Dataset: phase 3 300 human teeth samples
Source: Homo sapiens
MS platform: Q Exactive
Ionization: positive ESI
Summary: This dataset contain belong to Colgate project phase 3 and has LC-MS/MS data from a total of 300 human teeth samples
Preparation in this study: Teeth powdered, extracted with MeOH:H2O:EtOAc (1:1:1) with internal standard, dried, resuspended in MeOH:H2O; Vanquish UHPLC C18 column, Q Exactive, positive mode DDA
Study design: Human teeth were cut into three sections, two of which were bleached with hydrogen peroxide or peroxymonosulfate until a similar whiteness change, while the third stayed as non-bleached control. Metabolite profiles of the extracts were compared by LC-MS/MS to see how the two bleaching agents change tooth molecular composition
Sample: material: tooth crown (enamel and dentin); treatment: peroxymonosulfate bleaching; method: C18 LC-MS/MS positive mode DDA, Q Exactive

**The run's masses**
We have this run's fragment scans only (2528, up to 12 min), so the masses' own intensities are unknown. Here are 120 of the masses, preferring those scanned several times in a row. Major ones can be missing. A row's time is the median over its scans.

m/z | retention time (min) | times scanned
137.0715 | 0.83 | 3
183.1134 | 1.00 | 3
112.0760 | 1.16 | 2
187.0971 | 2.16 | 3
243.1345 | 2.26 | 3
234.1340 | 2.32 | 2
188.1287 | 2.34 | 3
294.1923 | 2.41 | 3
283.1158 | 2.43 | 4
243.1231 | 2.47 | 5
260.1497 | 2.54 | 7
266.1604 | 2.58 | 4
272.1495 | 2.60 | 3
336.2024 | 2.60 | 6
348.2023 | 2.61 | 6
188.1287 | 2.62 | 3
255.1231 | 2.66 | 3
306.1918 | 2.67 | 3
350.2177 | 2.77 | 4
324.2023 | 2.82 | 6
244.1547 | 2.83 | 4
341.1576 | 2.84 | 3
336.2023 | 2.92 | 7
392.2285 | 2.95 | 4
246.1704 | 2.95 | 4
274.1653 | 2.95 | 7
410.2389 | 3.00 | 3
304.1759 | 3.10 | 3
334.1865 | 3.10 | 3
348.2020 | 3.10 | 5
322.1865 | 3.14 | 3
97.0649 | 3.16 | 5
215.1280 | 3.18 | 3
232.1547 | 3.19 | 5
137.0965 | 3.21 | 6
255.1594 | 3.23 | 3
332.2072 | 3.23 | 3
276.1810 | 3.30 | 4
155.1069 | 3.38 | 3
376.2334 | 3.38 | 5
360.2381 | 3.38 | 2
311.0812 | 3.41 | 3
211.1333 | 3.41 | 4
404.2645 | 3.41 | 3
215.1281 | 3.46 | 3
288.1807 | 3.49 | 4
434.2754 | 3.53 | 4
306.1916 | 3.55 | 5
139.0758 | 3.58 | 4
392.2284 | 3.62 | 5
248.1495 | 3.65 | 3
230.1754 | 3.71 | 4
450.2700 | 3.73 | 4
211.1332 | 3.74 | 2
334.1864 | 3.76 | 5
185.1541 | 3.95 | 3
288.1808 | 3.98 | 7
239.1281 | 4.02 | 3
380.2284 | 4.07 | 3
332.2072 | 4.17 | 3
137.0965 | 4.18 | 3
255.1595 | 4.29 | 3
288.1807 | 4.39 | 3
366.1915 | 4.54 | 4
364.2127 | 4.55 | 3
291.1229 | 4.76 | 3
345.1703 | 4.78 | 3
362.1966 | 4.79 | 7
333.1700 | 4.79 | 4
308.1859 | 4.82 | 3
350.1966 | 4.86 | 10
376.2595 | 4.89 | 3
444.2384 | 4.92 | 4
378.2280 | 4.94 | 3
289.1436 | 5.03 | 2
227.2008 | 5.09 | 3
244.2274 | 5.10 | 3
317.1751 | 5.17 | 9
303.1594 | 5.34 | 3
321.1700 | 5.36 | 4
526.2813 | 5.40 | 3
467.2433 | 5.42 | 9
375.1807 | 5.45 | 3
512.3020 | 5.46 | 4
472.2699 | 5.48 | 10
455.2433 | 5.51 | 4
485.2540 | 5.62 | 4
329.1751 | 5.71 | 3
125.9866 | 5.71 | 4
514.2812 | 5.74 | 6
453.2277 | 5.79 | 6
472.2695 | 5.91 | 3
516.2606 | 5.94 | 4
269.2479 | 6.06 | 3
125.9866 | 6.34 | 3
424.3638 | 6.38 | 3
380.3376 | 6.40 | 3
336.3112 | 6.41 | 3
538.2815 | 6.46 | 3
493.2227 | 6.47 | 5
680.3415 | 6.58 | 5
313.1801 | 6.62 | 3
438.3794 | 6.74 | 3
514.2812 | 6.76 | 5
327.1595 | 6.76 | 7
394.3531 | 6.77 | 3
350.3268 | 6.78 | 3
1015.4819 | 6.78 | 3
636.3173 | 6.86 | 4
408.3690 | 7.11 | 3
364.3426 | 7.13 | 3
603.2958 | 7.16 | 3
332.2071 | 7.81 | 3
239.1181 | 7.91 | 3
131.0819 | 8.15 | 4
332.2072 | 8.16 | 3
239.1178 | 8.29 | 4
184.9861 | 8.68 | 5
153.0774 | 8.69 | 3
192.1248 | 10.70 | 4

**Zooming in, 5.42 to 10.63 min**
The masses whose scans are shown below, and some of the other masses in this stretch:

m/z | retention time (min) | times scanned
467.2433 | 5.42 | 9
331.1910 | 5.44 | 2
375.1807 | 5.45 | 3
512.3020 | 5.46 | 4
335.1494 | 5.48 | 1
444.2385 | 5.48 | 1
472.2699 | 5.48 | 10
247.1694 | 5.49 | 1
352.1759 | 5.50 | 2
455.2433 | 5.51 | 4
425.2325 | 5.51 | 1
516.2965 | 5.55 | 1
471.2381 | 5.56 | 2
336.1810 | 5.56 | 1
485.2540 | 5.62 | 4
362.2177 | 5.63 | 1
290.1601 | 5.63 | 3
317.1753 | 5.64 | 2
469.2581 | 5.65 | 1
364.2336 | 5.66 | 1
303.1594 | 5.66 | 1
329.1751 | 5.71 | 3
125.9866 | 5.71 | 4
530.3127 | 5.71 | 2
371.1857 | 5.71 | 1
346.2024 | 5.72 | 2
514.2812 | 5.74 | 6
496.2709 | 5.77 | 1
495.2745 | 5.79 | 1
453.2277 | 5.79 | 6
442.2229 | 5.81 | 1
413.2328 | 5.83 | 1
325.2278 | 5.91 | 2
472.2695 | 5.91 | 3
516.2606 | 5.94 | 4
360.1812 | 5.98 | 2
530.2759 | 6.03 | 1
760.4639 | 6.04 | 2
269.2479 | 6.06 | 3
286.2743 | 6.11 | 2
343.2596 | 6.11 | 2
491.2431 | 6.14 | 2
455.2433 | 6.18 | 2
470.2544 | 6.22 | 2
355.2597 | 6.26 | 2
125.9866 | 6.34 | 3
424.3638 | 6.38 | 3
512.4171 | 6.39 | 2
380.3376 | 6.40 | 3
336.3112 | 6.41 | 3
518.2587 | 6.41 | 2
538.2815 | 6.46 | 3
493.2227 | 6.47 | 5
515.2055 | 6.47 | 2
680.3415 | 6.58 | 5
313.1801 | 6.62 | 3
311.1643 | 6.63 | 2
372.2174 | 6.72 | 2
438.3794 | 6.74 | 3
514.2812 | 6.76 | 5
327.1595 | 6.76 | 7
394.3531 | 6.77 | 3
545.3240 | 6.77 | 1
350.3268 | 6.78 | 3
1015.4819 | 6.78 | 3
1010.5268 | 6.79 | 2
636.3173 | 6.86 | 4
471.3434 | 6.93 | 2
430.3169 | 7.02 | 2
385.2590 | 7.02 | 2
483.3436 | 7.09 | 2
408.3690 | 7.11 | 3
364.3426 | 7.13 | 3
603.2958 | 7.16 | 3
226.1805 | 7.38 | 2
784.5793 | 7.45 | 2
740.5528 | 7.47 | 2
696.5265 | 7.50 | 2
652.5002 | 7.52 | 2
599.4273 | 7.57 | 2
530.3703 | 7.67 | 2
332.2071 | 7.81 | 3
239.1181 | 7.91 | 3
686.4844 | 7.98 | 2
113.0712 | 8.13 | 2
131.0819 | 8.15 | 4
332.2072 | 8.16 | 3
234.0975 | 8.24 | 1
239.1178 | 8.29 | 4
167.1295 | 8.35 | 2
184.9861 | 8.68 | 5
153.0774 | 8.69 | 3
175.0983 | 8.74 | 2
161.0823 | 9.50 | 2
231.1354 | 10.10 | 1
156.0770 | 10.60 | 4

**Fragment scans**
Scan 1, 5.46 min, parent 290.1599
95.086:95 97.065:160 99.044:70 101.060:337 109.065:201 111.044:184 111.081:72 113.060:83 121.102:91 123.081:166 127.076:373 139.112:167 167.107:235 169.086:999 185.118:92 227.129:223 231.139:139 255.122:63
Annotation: C13H24NO6+; most likely C13H20O6 as [M+NH4]+. No structure assigned.
Possible structures for C13H20O6 [M+NH4]+ (probability):
  6,8-dioxotridecanedioic acid, O=C(O)CCCCC(=O)CC(=O)CCCCC(=O)O (0.05)
  CCC1CC(=O)OC(C)CC(=O)OC(C)CC(=O)O1 (0.03)
  CC(C)(CC(=O)CC(=O)CC(C)(C)C(=O)O)C(=O)O (in silico) (0.03)
  none of these (0.89)
Peak formulas, by exact mass:
  95.086 C7H11+
  97.065 C6H9O+
  99.044 C5H7O2+
  101.060 C5H9O2+
  109.065 C7H9O+
  111.044 C6H7O2+
  111.081 C7H11O+
  113.060 C6H9O2+
  121.102 C9H13+
  127.076 C7H11O2+
  139.112 C9H15O+
  167.107 C10H15O2+
  169.086 C9H13O3+
  185.118 C10H17O3+
  227.129 C12H19O4+

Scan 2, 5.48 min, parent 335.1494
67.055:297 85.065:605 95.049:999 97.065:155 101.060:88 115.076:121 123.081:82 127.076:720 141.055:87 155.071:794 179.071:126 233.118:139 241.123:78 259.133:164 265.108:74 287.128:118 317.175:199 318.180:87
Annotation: Tentative composition C18H23O6+.
Peak formulas, by exact mass:
  67.055 C5H7+
  85.065 C5H9O+
  95.049 C6H7O+
  97.065 C6H9O+
  101.060 C5H9O2+
  115.076 C6H11O2+
  127.076 C7H11O2+
  141.055 C7H9O3+
  155.071 C8H11O3+
  179.071 C10H11O3+
  233.118 C14H17O3+
  241.123 C16H17O2+
  265.108 C14H17O5+
  287.128 C17H19O4+

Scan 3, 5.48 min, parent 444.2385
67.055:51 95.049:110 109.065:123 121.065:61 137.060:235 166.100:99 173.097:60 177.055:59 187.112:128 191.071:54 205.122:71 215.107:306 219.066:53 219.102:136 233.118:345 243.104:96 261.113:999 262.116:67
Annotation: C25H34NO6+; most likely C25H30O6 as [M+NH4]+. No structure assigned.
Peak formulas, by exact mass:
  67.055 C5H7+
  95.049 C6H7O+
  109.065 C7H9O+
  121.065 C8H9O+
  137.060 C8H9O2+
  173.097 C12H13O+
  177.055 C10H9O3+
  187.112 C13H15O+
  191.071 C11H11O3+
  205.122 C13H17O2+
  215.107 C14H15O2+
  219.066 C12H11O4+
  219.102 C13H15O3+
  233.118 C14H17O3+
  261.113 C15H17O4+

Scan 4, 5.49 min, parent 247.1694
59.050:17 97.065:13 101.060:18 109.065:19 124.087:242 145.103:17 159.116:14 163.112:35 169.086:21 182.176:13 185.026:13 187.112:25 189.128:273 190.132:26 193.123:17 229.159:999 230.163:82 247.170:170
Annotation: Tentative composition C16H23O2+. The call may need more than this one scan.
Peak formulas, by exact mass:
  189.128 C13H17O+
  229.159 C16H21O+
  247.170 C16H23O2+ (precursor)

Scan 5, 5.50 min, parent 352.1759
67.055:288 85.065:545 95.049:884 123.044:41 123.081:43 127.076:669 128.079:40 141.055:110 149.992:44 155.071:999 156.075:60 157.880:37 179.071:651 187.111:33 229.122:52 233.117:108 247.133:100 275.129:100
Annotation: C18H26NO6+; most likely C18H22O6 as [M+NH4]+. No structure assigned.
Peak formulas, by exact mass:
  67.055 C5H7+
  85.065 C5H9O+
  95.049 C6H7O+
  123.044 C7H7O2+
  127.076 C7H11O2+
  141.055 C7H9O3+
  155.071 C8H11O3+
  179.071 C10H11O3+
  229.122 C15H17O2+
  233.117 C14H17O3+
  247.133 C15H19O3+
  275.129 C16H19O4+

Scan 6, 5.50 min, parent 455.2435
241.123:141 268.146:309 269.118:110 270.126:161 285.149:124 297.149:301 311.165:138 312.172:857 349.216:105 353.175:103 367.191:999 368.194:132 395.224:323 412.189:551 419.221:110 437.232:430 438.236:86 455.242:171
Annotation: The ion is C27H35O6+.
Peak formulas, by exact mass:
  241.123 C16H17O2+
  268.146 C18H20O2+•
  269.118 C17H17O3+
  270.126 C17H18O3+•
  285.149 C18H21O3+
  297.149 C19H21O3+
  311.165 C20H23O3+
  312.172 C20H24O3+•
  349.216 C24H29O2+
  353.175 C22H25O4+
  367.191 C23H27O4+
  395.224 C25H31O4+
  412.189 C24H28O6+•
  437.232 C27H33O5+
  455.242 C27H35O6+ (precursor)

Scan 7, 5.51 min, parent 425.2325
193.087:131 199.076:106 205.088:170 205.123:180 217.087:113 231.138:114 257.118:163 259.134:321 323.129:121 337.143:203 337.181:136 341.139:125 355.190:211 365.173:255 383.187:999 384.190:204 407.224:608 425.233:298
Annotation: Tentative composition C26H33O5+.
Peak formulas, by exact mass:
  193.087 C11H13O3+
  199.076 C13H11O2+
  205.123 C13H17O2+
  217.087 C13H13O3+
  231.138 C15H19O2+
  257.118 C16H17O3+
  259.134 C16H19O3+
  323.129 C20H19O4+
  337.181 C22H25O3+
  341.139 C20H21O5+
  383.187 C23H27O5+
  407.224 C26H31O4+
  425.233 C26H33O5+ (precursor)

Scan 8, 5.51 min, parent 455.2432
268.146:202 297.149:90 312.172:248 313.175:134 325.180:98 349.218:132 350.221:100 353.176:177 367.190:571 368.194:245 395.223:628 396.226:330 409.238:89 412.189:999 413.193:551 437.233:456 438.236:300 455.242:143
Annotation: The ion is C27H35O6+.
Peak formulas, by exact mass:
  268.146 C18H20O2+•
  297.149 C19H21O3+
  312.172 C20H24O3+•
  325.180 C21H25O3+
  349.218 C24H29O2+
  353.176 C22H25O4+
  367.190 C23H27O4+
  395.223 C25H31O4+
  409.238 C26H33O4+
  412.189 C24H28O6+•
  437.233 C27H33O5+
  455.242 C27H35O6+ (precursor)

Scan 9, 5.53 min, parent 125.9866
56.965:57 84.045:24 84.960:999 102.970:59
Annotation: Reads as calcium adduct ion (CaC3H4NO2+).

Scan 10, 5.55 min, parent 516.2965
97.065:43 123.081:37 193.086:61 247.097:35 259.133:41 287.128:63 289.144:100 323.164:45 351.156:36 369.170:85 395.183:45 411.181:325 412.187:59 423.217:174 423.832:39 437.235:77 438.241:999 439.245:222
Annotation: C29H42NO7+; most likely C29H38O7 as [M+NH4]+. No structure assigned.
Peak formulas, by exact mass:
  97.065 C6H9O+
  193.086 C11H13O3+
  259.133 C16H19O3+
  287.128 C17H19O4+
  289.144 C17H21O4+
  323.164 C21H23O3+
  369.170 C22H25O5+
  423.217 C26H31O5+
  437.235 C27H33O5+
  438.241 C27H34O5+•

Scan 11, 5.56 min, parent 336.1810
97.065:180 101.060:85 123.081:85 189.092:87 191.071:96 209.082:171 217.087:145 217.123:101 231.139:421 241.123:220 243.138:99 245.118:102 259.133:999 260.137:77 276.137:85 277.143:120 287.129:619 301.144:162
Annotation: C18H26NO5+; most likely C18H22O5 as [M+NH4]+. No structure assigned.
Peak formulas, by exact mass:
  97.065 C6H9O+
  101.060 C5H9O2+
  189.092 C12H13O2+
  191.071 C11H11O3+
  209.082 C11H13O4+
  217.087 C13H13O3+
  217.123 C14H17O2+
  231.139 C15H19O2+
  241.123 C16H17O2+
  243.138 C16H19O2+
  245.118 C15H17O3+
  259.133 C16H19O3+
  277.143 C16H21O4+
  287.129 C17H19O4+
  301.144 C18H21O4+

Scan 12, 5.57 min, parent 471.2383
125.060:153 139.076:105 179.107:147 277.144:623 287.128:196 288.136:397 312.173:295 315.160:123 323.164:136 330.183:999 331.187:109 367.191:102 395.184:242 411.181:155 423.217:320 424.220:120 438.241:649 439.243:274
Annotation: Tentative formulas, best first: C27H35O7+ 0.82. If C27H35O7+: assigned ions: 423.217 C26H31O5+, 411.181 C24H27O6+, 367.191 C23H27O4+, 323.164 C21H23O3+, 315.160 C19H23O4+, 287.128 C17H19O4+, 277.144 C16H21O4+, 179.107 C11H15O2+, 139.076 C8H11O2+, 125.060 C7H9O2+.

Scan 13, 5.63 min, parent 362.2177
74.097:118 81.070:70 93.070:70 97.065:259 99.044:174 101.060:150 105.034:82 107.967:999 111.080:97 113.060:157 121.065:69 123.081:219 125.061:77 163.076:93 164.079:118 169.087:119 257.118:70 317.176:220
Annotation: Tentative composition C17H32NO7+. Much of the strong signal is not assigned to this ion.

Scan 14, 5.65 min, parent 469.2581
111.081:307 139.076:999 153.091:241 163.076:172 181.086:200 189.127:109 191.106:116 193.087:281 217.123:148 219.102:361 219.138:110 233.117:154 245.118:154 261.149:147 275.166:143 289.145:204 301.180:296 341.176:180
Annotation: Tentative composition C28H37O6+. This scan alone may not settle the call.
Peak formulas, by exact mass:
  111.081 C7H11O+
  139.076 C8H11O2+
  153.091 C9H13O2+
  163.076 C10H11O2+
  181.086 C10H13O3+
  189.127 C13H17O+
  191.106 C12H15O2+
  193.087 C11H13O3+
  217.123 C14H17O2+
  219.102 C13H15O3+
  219.138 C14H19O2+
  233.117 C14H17O3+
  245.118 C15H17O3+
  261.149 C16H21O3+
  275.166 C17H23O3+
  289.145 C17H21O4+
  301.180 C19H25O3+
  341.176 C21H25O4+

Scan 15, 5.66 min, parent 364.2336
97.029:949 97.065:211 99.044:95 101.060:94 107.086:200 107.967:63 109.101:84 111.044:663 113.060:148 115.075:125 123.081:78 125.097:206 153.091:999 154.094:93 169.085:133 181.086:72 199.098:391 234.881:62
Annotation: C17H34NO7+; most likely C17H30O7 as [M+NH4]+. No structure assigned.
Peak formulas, by exact mass:
  97.029 C5H5O2+
  97.065 C6H9O+
  99.044 C5H7O2+
  101.060 C5H9O2+
  107.086 C8H11+
  109.101 C8H13+
  111.044 C6H7O2+
  113.060 C6H9O2+
  115.075 C6H11O2+
  125.097 C8H13O+
  153.091 C9H13O2+
  181.086 C10H13O3+
  199.098 C10H15O4+

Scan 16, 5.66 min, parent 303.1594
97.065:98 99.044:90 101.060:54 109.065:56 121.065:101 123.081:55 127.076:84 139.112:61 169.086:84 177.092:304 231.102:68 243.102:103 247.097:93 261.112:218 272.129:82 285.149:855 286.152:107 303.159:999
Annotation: The ion is C18H23O4+.
Peak formulas, by exact mass:
  97.065 C6H9O+
  99.044 C5H7O2+
  101.060 C5H9O2+
  109.065 C7H9O+
  121.065 C8H9O+
  127.076 C7H11O2+
  139.112 C9H15O+
  169.086 C9H13O3+
  177.092 C11H13O2+
  231.102 C14H15O3+
  243.102 C15H15O3+
  247.097 C14H15O4+
  261.112 C15H17O4+
  285.149 C18H21O3+
  303.159 C18H23O4+ (precursor)

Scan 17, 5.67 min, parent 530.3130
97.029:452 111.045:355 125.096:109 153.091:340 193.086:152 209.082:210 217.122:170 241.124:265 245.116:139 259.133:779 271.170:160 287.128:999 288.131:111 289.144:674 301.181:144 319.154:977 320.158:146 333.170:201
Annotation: C30H44NO7+; most likely C30H40O7 as [M+NH4]+. No structure assigned.
Peak formulas, by exact mass:
  97.029 C5H5O2+
  111.045 C6H7O2+
  125.096 C8H13O+
  153.091 C9H13O2+
  193.086 C11H13O3+
  209.082 C11H13O4+
  217.122 C14H17O2+
  241.124 C16H17O2+
  259.133 C16H19O3+
  271.170 C18H23O2+
  287.128 C17H19O4+
  289.144 C17H21O4+
  301.181 C19H25O3+
  319.154 C18H23O5+
  333.170 C19H25O5+

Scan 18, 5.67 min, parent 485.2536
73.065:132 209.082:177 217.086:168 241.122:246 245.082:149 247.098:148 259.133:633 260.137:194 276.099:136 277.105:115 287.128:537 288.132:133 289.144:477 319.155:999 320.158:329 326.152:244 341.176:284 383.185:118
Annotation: Tentative composition C28H37O7+.
Peak formulas, by exact mass:
  73.065 C4H9O+
  209.082 C11H13O4+
  217.086 C13H13O3+
  241.122 C16H17O2+
  245.082 C14H13O4+
  247.098 C14H15O4+
  259.133 C16H19O3+
  276.099 C15H16O5+•
  287.128 C17H19O4+
  289.144 C17H21O4+
  319.155 C18H23O5+
  326.152 C20H22O4+•
  341.176 C21H25O4+
  383.185 C23H27O5+

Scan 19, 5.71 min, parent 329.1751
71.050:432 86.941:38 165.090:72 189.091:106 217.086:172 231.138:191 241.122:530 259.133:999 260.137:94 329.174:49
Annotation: The ion is C20H25O4+.
Peak formulas, by exact mass:
  71.050 C4H7O+
  189.091 C12H13O2+
  217.086 C13H13O3+
  231.138 C15H19O2+
  241.122 C16H17O2+
  259.133 C16H19O3+
  329.174 C20H25O4+ (precursor)

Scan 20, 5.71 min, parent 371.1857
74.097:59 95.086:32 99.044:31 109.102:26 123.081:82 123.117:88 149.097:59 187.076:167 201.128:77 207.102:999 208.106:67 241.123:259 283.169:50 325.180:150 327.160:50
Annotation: The ion is C22H27O5+.
Peak formulas, by exact mass:
  123.117 C9H15+
  149.097 C10H13O+
  187.076 C12H11O2+
  201.128 C14H17O+
  207.102 C12H15O3+
  241.123 C16H17O2+
  283.169 C19H23O2+
  325.180 C21H25O3+
  327.160 C20H23O4+

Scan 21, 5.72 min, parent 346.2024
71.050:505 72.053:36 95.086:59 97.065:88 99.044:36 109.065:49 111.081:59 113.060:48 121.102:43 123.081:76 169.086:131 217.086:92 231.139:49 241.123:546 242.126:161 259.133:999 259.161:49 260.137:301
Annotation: Tentative composition C20H28NO4+.
Possible structures for C20H24O4 [M+NH4]+ (probability):
  (4-butanoyloxy-2,3-dimethylnaphthalen-1-yl) butanoate, CCCC(=O)Oc1c(C)c(C)c(OC(=O)CCC)c2ccccc12 (0.07)
  Cc1c(C)c(OC(=O)C(C)C)c2ccccc2c1OC(=O)C(C)C (0.06)
  CCc1cc(OC(=O)C(C)C)c2ccccc2c1OC(=O)C(C)C (0.03)
  none of these (0.84)
Peak formulas, by exact mass:
  71.050 C4H7O+
  95.086 C7H11+
  97.065 C6H9O+
  109.065 C7H9O+
  111.081 C7H11O+
  113.060 C6H9O2+
  121.102 C9H13+
  169.086 C9H13O3+
  217.086 C13H13O3+
  231.139 C15H19O2+
  241.123 C16H17O2+
  259.133 C16H19O3+

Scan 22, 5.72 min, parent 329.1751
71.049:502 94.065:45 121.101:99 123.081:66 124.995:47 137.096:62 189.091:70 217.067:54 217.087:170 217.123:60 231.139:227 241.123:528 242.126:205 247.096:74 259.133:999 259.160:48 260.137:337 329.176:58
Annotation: The ion is C20H25O4+.
Peak formulas, by exact mass:
  71.049 C4H7O+
  121.101 C9H13+
  137.096 C9H13O+
  189.091 C12H13O2+
  217.087 C13H13O3+
  217.123 C14H17O2+
  231.139 C15H19O2+
  241.123 C16H17O2+
  259.133 C16H19O3+
  329.176 C20H25O4+ (precursor)

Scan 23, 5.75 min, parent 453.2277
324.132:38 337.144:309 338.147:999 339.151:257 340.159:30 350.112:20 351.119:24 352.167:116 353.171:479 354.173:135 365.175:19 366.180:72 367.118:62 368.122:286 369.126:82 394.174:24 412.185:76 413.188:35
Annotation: Tentative composition C27H33O6+. This scan alone may not settle the call. Much of the strong signal is not assigned to this ion.

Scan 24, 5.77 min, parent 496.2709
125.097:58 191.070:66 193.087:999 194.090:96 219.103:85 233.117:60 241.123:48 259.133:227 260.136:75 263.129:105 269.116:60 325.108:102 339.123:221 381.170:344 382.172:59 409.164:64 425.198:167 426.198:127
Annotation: Tentative composition C29H38NO6+.
Peak formulas, by exact mass:
  125.097 C8H13O+
  191.070 C11H11O3+
  193.087 C11H13O3+
  219.103 C13H15O3+
  233.117 C14H17O3+
  241.123 C16H17O2+
  259.133 C16H19O3+
  263.129 C15H19O4+
  325.108 C19H17O5+
  339.123 C20H19O5+
  381.170 C23H25O5+
  409.164 C24H25O6+
  425.198 C25H29O6+

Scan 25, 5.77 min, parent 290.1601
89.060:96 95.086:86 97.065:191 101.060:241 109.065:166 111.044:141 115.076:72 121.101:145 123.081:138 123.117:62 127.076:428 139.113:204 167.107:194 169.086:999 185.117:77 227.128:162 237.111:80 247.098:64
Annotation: C13H24NO6+; most likely C13H20O6 as [M+NH4]+. No structure assigned.
Peak formulas, by exact mass:
  89.060 C4H9O2+
  95.086 C7H11+
  97.065 C6H9O+
  101.060 C5H9O2+
  109.065 C7H9O+
  111.044 C6H7O2+
  115.076 C6H11O2+
  121.101 C9H13+
  123.117 C9H15+
  127.076 C7H11O2+
  139.113 C9H15O+
  167.107 C10H15O2+
  169.086 C9H13O3+
  185.117 C10H17O3+
  227.128 C12H19O4+

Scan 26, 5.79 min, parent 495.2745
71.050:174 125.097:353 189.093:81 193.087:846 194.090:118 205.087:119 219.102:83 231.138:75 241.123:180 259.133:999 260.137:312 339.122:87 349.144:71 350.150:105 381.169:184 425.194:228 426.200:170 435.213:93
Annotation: Tentative composition C30H39O6+. Another ion of the same compound would help confirm this.
Peak formulas, by exact mass:
  71.050 C4H7O+
  125.097 C8H13O+
  193.087 C11H13O3+
  205.087 C12H13O3+
  219.102 C13H15O3+
  231.138 C15H19O2+
  241.123 C16H17O2+
  259.133 C16H19O3+
  349.144 C22H21O4+
  381.169 C23H25O5+

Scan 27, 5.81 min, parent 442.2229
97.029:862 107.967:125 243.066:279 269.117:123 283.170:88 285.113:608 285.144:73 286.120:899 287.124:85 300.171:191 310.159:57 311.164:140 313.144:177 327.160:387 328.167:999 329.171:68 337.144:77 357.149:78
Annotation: C25H32NO6+; most likely C25H28O6 as [M+NH4]+. No structure assigned.
Peak formulas, by exact mass:
  97.029 C5H5O2+
  243.066 C14H11O4+
  269.117 C17H17O3+
  283.170 C19H23O2+
  285.113 C17H17O4+
  286.120 C17H18O4+•
  310.159 C23H20N+
  313.144 C19H21O4+
  327.160 C20H23O4+
  328.167 C20H24O4+•
  337.144 C21H21O4+
  357.149 C24H21O3+

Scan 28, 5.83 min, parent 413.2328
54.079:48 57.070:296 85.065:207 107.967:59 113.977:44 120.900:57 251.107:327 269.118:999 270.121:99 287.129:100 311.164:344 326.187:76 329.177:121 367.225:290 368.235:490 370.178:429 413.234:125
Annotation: The ion is C25H33O5+.
Peak formulas, by exact mass:
  57.070 C4H9+
  85.065 C5H9O+
  251.107 C17H15O2+
  269.118 C17H17O3+
  287.129 C17H19O4+
  311.164 C20H23O3+
  329.177 C20H25O4+
  368.235 C24H32O3+•
  370.178 C22H26O5+•
  413.234 C25H33O5+ (precursor)

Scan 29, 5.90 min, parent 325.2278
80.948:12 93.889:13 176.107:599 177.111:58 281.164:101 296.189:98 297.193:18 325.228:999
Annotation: The ion is C21H29N2O+. Class: Benzene and substituted derivatives.
Peak formulas, by exact mass:
  176.107 C11H14NO+
  296.189 C19H24N2O+•
  325.228 C21H29N2O+ (precursor)

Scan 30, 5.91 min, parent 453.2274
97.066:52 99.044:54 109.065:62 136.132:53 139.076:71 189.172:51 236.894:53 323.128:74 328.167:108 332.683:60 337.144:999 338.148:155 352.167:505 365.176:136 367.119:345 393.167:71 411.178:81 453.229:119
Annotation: The ion is C27H33O6+.
Peak formulas, by exact mass:
  97.066 C6H9O+
  99.044 C5H7O2+
  109.065 C7H9O+
  139.076 C8H11O2+
  323.128 C20H19O4+
  328.167 C20H24O4+•
  337.144 C21H21O4+
  352.167 C22H24O4+•
  365.176 C23H25O4+
  367.119 C21H19O6+
  453.229 C27H33O6+ (precursor)

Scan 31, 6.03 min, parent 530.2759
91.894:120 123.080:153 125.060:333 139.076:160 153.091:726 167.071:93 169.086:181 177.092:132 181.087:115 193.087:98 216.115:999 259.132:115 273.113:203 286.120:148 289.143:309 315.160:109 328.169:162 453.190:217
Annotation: Fragments with one fitting formula: 139.076 C8H11O2+, 125.060 C7H9O2+.

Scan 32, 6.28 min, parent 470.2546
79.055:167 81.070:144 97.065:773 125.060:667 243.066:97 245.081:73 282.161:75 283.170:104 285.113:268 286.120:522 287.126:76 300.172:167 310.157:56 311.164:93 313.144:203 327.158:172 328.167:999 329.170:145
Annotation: C27H36NO6+; most likely C27H32O6 as [M+NH4]+. No structure assigned.
Peak formulas, by exact mass:
  79.055 C6H7+
  81.070 C6H9+
  97.065 C6H9O+
  125.060 C7H9O2+
  243.066 C14H11O4+
  245.081 C14H13O4+
  283.170 C19H23O2+
  285.113 C17H17O4+
  286.120 C17H18O4+•
  300.172 C19H24O3+•
  311.164 C20H23O3+
  313.144 C19H21O4+
  328.167 C20H24O4+•

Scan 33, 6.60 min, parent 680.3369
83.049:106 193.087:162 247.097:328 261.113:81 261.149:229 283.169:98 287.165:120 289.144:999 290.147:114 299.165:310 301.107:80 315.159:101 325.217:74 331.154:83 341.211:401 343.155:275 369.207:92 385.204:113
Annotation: C38H43FN7O4+ fits the precursor's mass; [M+H]+ of C38H42FN7O4. Structure not assigned.
Peak formulas, by exact mass:
  83.049 C5H7O+
  247.097 C14H15O4+
  261.149 C16H21O3+
  287.165 C18H23O3+
  289.144 C17H21O4+
  301.107 C10H14FN6O4+
  331.154 C12H20FN6O4+

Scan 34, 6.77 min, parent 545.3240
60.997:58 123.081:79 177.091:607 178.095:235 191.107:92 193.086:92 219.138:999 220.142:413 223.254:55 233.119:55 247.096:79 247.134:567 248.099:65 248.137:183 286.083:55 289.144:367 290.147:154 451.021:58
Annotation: Unassigned.

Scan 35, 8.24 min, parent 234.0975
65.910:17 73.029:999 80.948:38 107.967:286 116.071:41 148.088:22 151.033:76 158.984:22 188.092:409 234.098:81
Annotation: The ion is C9H16NO6+.
Possible structures for C9H15NO6 [M+H]+ (probability):
  2-[bis(2-formyloxyethyl)amino]ethyl formate, O=COCCN(CCOC=O)CCOC=O (0.37)
  3-[bis(2-formyloxyethyl)amino]propanoic acid, O=COCCN(CCOC=O)CCC(=O)O (0.05)
  3-[bis(2-carboxyethyl)amino]propanoic acid, O=C(O)CCN(CCC(=O)O)CCC(=O)O (0.04)
  none of these (0.54)
Peak formulas, by exact mass:
  73.029 C3H5O2+
  116.071 C5H10NO2+
  188.092 C8H14NO4+
  234.098 C9H16NO6+ (precursor)

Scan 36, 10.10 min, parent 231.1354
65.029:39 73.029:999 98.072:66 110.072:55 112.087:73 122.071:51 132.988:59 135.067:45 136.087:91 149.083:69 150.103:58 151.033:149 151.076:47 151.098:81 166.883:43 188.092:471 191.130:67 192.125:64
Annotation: The ion is C11H15N6+. Another ion of the same compound would help confirm this. Much of the strong signal is not assigned to this ion.

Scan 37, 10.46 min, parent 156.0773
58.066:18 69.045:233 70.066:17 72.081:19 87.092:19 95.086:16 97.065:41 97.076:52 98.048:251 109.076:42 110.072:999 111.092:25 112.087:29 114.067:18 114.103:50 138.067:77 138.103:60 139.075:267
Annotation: [M+H]+ of C6H9N3O2, probably histidine, NC(Cc1c[nH]cn1)C(=O)O.
Possible structures for C6H9N3O2 [M+H]+ (probability):
  histidine, NC(Cc1c[nH]cn1)C(=O)O (0.78)
  none of these (0.22)
Peak formulas, by exact mass:
  69.045 C3H5N2+
  97.076 C5H9N2+
  110.072 C5H8N3+ histidine immonium
  138.067 C6H8N3O+
  139.075 C6H9N3O+•

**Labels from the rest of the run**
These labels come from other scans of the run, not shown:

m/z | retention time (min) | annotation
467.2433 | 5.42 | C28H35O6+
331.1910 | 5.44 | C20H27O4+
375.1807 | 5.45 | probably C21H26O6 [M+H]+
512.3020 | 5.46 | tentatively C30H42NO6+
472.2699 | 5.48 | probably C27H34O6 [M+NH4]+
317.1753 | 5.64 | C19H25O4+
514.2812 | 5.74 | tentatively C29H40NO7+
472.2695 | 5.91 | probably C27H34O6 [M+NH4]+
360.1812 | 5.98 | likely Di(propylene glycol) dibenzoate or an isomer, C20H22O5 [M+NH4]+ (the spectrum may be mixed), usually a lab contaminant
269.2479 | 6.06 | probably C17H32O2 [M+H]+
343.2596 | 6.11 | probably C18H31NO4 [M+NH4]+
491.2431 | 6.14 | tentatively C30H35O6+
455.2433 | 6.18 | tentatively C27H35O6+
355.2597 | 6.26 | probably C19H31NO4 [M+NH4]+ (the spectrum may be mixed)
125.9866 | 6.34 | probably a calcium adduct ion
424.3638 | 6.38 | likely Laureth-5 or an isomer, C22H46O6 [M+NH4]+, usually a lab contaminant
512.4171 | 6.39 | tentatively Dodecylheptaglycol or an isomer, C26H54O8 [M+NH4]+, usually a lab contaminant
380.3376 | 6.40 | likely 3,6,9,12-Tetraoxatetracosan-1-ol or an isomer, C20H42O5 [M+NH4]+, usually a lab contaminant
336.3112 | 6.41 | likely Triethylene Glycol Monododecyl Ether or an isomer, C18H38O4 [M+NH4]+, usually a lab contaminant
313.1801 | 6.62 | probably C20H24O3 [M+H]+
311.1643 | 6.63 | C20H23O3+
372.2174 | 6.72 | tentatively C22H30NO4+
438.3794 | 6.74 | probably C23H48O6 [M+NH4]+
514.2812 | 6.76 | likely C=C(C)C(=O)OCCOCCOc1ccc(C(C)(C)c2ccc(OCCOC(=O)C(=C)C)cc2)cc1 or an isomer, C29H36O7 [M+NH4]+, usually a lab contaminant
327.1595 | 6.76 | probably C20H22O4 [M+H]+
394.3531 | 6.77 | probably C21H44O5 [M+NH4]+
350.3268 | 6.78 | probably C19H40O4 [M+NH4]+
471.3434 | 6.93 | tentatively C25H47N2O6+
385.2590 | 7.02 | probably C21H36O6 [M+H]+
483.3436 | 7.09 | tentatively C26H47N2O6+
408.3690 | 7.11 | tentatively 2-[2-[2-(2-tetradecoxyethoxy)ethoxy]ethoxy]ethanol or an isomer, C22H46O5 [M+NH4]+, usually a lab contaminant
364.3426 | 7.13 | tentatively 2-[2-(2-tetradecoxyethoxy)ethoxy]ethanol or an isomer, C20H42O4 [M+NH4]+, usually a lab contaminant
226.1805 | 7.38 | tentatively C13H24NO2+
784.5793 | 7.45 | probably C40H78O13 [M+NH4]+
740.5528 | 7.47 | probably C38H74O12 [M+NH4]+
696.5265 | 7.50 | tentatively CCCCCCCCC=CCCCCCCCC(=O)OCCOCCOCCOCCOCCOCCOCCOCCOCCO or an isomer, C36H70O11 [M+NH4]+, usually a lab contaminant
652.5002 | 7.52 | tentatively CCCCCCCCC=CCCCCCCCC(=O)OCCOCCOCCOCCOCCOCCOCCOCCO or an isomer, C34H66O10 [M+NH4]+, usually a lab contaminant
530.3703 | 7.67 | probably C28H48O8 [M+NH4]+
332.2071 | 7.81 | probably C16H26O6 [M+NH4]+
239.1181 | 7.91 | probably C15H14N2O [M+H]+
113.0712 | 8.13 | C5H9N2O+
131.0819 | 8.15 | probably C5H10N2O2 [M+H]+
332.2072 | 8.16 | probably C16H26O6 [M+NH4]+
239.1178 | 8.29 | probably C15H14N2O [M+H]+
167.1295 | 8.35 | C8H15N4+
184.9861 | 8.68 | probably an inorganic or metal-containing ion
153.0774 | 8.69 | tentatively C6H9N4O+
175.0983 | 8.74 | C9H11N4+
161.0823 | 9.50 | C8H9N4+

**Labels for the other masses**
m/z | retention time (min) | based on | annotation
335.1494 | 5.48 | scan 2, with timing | probably [M+H]+ of the molecule that gives 352.1759 (C18H22O6)
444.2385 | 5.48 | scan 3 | probably C25H30O6 [M+NH4]+
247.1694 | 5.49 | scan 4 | tentatively C16H23O2+
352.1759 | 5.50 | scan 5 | probably C18H22O6 [M+NH4]+
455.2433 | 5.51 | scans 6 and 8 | C27H35O6+
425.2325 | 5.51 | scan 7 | tentatively C26H33O5+
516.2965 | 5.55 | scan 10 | probably C29H38O7 [M+NH4]+
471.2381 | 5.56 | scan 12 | unknown
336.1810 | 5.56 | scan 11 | probably C18H22O5 [M+NH4]+
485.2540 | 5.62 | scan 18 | tentatively C28H37O7+
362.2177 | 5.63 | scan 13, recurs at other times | tentatively C17H32NO7+ (the spectrum may be mixed) (perhaps background, or a peak's tail)
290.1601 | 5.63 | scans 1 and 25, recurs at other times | probably C13H20O6 [M+NH4]+ (perhaps background, or a peak's tail)
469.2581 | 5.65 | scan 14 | tentatively C28H37O6+
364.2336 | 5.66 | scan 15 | probably C17H30O7 [M+NH4]+
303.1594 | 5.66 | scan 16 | C18H23O4+
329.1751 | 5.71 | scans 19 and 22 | C20H25O4+
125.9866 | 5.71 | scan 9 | probably a calcium adduct ion
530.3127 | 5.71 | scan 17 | probably C30H40O7 [M+NH4]+
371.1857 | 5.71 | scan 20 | C22H27O5+
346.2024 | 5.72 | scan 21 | tentatively C20H28NO4+
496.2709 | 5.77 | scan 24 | tentatively C29H38NO6+
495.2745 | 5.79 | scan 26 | tentatively C30H39O6+
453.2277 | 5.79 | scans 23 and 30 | tentatively C27H33O6+ (the spectrum may be mixed)
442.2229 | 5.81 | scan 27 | probably C25H28O6 [M+NH4]+
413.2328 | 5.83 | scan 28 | C25H33O5+
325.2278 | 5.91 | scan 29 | C21H29N2O+
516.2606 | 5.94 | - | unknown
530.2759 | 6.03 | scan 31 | unknown
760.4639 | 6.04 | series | likely a PEG-type polymer or detergent, in a series with steps of C2H4O
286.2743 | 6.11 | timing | probably [M+NH4]+ of the molecule that gives 269.2479 (C17H32O2)
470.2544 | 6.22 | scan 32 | probably C27H32O6 [M+NH4]+
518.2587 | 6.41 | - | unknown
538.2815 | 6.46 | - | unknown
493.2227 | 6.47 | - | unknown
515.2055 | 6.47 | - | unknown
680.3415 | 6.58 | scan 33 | probably C38H42FN7O4 [M+H]+
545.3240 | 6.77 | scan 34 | unknown
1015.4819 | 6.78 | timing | probably [2M+Na]+ of the molecule that gives 514.2812 (C29H36O7), usually a lab contaminant
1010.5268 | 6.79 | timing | probably [2M+NH4]+ of the molecule that gives 514.2812 (C29H36O7), usually a lab contaminant
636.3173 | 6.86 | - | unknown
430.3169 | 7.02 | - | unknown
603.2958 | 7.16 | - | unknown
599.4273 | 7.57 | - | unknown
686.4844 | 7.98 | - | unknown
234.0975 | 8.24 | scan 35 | C9H16NO6+
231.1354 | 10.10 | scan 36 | probably C11H15N6+ (the spectrum may be mixed)
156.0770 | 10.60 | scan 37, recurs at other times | likely histidine, C6H9N3O2 [M+H]+ (perhaps background, or a peak's tail)

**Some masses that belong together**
- At 5.50 min, 2 masses probably come from one molecule, C18H22O6: 352.1759 [M+NH4]+ and 335.1494 [M+H]+.
- At 6.06 min, 2 masses probably come from one molecule, C17H32O2: 269.2479 [M+H]+ and 286.2743 [M+NH4]+.
- At 6.76 min, 3 masses probably come from one molecule, likely C=C(C)C(=O)OCCOCCOc1ccc(C(C)(C)c2ccc(OCCOC(=O)C(=C)C)cc2)cc1 or an isomer (C29H36O7), usually a lab contaminant: 514.2812 [M+NH4]+, 1015.4819 [2M+Na]+ and 1010.5268 [2M+NH4]+.